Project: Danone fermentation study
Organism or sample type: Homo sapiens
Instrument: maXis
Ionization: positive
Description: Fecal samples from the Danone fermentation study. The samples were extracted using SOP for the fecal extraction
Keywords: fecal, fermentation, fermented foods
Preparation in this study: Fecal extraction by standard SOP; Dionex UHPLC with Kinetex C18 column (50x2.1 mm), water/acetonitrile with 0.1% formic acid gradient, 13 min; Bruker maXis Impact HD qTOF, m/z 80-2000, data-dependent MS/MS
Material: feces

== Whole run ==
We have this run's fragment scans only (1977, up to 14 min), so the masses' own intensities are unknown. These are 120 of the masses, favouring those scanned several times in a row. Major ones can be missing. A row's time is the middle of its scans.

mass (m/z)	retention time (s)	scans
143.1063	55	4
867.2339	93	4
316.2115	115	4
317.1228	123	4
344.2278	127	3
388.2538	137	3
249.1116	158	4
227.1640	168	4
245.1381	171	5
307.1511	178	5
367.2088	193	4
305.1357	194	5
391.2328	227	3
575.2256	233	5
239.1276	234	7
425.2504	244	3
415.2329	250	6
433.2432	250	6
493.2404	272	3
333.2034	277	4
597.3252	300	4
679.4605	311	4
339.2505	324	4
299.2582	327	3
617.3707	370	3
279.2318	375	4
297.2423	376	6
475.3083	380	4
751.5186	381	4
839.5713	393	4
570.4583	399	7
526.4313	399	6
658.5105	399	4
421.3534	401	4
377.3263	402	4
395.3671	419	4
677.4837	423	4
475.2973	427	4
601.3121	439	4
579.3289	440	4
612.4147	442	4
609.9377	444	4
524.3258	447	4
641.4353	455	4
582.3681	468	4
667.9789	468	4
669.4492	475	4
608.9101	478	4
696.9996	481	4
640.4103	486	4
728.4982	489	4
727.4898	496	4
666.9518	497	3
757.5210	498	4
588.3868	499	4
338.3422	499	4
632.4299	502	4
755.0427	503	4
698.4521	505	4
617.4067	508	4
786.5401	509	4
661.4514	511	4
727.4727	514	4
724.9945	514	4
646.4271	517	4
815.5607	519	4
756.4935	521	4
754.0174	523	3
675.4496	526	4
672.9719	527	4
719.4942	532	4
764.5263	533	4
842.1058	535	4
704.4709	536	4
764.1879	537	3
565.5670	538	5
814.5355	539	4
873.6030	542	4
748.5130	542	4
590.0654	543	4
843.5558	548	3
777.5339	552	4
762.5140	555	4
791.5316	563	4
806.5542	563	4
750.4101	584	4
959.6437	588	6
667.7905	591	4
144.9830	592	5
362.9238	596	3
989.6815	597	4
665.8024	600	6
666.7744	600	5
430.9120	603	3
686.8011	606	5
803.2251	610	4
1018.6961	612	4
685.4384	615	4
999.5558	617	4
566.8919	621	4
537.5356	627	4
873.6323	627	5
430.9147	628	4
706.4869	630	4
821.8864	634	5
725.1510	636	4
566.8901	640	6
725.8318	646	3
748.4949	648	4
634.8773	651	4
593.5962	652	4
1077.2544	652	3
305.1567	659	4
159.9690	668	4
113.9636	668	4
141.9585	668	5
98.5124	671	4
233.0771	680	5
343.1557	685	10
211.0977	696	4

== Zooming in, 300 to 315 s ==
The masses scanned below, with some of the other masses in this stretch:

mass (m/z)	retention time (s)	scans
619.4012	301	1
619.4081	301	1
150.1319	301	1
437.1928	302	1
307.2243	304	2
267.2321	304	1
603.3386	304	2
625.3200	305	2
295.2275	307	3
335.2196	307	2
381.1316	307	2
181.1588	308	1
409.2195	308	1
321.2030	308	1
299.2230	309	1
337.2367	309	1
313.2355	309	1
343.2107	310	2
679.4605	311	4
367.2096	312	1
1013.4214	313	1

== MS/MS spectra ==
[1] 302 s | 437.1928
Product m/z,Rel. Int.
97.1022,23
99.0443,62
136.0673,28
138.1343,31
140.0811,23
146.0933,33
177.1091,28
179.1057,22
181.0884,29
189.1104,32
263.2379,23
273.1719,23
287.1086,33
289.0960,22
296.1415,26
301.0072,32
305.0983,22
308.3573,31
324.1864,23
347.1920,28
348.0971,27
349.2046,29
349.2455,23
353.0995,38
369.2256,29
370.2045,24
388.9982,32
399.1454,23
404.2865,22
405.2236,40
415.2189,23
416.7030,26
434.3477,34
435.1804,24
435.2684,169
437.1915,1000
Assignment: Tentative composition C24H30NaO6+. A better scan would help confirm this.

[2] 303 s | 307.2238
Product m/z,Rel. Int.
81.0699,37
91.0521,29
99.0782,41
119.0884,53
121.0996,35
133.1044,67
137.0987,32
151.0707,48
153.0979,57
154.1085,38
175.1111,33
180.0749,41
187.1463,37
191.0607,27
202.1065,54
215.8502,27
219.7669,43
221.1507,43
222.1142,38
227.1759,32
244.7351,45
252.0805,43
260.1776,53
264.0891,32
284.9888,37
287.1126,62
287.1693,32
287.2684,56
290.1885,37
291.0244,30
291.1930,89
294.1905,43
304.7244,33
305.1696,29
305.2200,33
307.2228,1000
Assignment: The ion is C17H32NaO3+. Another ion of the same compound would help confirm this.

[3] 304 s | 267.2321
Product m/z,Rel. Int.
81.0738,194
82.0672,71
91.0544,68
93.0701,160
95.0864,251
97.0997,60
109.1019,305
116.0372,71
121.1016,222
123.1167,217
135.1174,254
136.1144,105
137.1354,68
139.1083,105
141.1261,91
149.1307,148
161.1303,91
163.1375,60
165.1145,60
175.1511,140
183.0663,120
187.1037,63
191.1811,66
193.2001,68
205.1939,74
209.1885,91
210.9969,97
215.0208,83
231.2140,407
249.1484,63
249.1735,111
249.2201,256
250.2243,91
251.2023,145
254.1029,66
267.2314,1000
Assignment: The ion is C17H31O2+.

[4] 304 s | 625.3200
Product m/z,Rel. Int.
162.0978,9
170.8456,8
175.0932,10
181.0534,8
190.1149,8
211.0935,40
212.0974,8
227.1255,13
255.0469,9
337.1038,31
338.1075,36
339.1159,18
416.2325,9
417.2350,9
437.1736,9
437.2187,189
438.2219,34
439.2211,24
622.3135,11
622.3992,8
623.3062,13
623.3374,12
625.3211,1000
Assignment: Tentative composition C30H50NaO12+. Confidence 0.55.
Possible structures for C30H50O12 [M+Na]+ (probability):
CC(CC(=O)O)OC1OC(COC(=O)C(C)(C)C)C(OC(=O)C(C)(C)C)C(OC(=O)C(C)(C)C)C1OC(=O)C(C)(C)C 14%
not listed 86%
Fragment ions:
625.3211 = C30H50NaO12+ precursor
437.2187 = C23H33O8+
255.0469 = C9H12NaO7+
227.1255 = C10H20NaO4+
211.0935 = C9H16NaO4+

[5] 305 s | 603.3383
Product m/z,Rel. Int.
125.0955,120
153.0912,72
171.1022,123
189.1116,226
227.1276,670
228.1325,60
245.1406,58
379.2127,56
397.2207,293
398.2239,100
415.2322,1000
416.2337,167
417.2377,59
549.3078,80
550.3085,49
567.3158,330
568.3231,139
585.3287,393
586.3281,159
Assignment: Tentative composition C30H51O12+.
Fragment ions:
585.3287 = C30H49O11+ (loss of H2O)
568.3231 = C30H48O10+•
567.3158 = C30H47O10+ (loss of 2 H2O)
549.3078 = C30H45O9+ (loss of 3 H2O)
415.2322 = C21H35O8+
397.2207 = C21H33O7+
379.2127 = C21H31O6+
227.1276 = C12H19O4+
189.1116 = C9H17O4+
171.1022 = C9H15O3+
153.0912 = C9H13O2+
125.0955 = C8H13O+

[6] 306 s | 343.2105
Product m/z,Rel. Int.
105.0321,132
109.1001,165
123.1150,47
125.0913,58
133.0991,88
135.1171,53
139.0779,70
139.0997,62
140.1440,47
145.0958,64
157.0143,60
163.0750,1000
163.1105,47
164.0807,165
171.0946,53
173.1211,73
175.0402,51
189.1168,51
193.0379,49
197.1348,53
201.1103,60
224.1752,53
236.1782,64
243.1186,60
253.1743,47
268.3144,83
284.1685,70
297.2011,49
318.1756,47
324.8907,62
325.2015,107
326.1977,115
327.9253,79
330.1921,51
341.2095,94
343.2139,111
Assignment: Tentative composition C18H31O6+. A better scan would help confirm this. Confidence 0.83.
Possible structures for C18H30O6 [M+H]+ (probability):
CCCC1(O)C(CC)C(=O)C(C(=O)OCC)C(C)C1C(=O)OCC 6%
COC1COC(=O)CCCC(C)C(OC)COC(=O)CC=CC1C 5%
not listed 89%
Fragment ions:
343.2139 = C18H31O6+ precursor
325.2015 = C18H29O5+ (loss of H2O)
163.0750 = C10H11O2+
135.1171 = C10H15+
109.1001 = C8H13+

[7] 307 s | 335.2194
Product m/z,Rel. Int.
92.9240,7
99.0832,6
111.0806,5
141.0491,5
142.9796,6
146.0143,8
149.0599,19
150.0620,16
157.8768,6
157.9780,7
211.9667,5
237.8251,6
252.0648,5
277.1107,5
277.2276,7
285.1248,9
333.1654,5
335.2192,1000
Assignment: The ion is C18H32NaO4+. A better scan would help confirm this.

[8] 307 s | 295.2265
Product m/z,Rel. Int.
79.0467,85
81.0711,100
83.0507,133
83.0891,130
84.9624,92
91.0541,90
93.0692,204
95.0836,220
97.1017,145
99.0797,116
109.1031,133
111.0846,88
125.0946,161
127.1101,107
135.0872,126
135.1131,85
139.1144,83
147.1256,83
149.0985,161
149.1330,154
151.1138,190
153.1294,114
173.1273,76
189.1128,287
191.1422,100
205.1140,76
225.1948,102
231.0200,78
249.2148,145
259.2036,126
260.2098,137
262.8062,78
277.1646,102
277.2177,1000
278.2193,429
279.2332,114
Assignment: The ion is C18H31O3+. Much of the strong signal is not assigned to this ion.

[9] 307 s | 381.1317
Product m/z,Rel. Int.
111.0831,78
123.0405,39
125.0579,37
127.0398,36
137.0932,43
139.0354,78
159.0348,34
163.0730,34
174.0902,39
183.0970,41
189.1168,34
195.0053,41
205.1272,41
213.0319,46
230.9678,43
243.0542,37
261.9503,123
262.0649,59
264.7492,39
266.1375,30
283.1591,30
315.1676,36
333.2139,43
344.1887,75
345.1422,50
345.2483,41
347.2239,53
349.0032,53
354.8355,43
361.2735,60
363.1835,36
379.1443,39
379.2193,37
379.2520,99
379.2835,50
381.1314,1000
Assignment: Tentative composition C20H22NaO6+. A better scan would help confirm this.

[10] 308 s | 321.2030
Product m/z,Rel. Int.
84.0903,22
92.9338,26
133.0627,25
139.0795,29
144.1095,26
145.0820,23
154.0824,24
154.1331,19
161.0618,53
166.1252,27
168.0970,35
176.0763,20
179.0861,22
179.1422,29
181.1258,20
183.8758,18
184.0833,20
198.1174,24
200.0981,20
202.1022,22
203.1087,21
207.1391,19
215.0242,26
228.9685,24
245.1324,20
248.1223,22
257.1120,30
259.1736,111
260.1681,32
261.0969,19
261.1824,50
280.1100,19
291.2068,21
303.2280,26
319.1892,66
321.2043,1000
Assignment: Tentative composition C17H30NaO4+. Another ion of the same compound would help confirm this.

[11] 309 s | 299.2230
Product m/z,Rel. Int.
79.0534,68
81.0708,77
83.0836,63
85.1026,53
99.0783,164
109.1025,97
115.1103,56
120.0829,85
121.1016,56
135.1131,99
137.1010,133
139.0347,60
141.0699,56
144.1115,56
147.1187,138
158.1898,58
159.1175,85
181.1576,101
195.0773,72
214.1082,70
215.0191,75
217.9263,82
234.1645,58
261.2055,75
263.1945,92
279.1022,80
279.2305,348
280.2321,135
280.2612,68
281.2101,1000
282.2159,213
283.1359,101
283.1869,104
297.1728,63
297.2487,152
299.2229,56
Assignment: Tentative composition C17H31O4+. A better scan would help confirm this. Much of the strong signal is not assigned to this ion.

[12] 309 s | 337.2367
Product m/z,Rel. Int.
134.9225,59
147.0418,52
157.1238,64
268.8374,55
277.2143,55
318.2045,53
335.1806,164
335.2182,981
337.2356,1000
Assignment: Tentative composition C18H34NaO4+. A better scan would help confirm this.

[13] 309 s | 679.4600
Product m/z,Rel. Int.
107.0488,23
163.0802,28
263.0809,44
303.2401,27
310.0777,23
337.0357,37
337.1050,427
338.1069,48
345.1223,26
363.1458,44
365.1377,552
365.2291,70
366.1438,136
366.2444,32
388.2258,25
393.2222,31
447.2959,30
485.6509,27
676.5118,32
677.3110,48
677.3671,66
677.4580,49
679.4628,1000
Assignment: Tentative composition C33H68NaO12+. Another ion of the same compound would help confirm this.

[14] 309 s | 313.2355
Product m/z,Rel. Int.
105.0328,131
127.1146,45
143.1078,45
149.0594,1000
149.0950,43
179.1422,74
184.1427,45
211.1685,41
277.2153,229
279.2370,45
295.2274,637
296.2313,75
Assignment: C18H33O4+; most likely C18H32O4 as [M+H]+. No structure assigned. Confidence 0.80.
Fragment ions:
295.2274 = C18H31O3+ (loss of H2O)
277.2153 = C18H29O2+ (loss of 2 H2O)
211.1685 = C13H23O2+
179.1422 = C12H19O+
149.0950 = C10H13O+
149.0594 = C9H9O2+
105.0328 = C7H5O+

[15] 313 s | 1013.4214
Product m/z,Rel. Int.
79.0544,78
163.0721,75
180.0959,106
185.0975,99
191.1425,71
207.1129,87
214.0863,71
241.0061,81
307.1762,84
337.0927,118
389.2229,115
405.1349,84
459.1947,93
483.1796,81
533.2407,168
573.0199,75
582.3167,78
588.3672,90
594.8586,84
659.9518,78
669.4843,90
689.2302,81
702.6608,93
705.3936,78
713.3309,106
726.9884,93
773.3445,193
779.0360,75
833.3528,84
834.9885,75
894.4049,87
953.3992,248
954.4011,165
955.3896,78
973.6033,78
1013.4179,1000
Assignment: Tentative composition C46H70NaO23+. A better scan would help confirm this. Confidence 0.79.
Fragment ions:
1013.4179 = C46H70NaO23+ precursor
954.4011 = C44H67NaO21+•
833.3528 = C40H58NaO17+
713.3309 = C33H54NaO15+
705.3936 = C40H58NaO9+
588.3672 = C34H52O8+•
337.0927 = C16H17O8+
307.1762 = C14H27O7+
191.1425 = C13H19O+
163.0721 = C8H12NaO2+
79.0544 = C6H7+

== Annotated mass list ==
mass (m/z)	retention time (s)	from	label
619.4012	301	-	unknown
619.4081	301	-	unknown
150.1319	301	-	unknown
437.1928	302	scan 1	tentatively C24H30NaO6+
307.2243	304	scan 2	probably C17H32NaO3+
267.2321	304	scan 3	probably C17H31O2+
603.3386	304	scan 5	tentatively C30H51O12+
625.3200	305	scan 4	tentatively C30H50NaO12+
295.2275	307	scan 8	probably C18H31O3+ (the spectrum may be mixed)
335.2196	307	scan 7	probably C18H32NaO4+
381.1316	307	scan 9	tentatively C20H22NaO6+
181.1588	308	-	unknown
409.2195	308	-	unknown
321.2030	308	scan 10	tentatively C17H30NaO4+
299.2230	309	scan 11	tentatively C17H31O4+ (the spectrum may be mixed)
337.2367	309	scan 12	tentatively C18H34NaO4+
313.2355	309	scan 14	probably C18H32O4 [M+H]+
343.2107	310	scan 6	tentatively C18H31O6+
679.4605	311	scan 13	tentatively C33H68NaO12+
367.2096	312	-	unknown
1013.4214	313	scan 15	tentatively C46H70NaO23+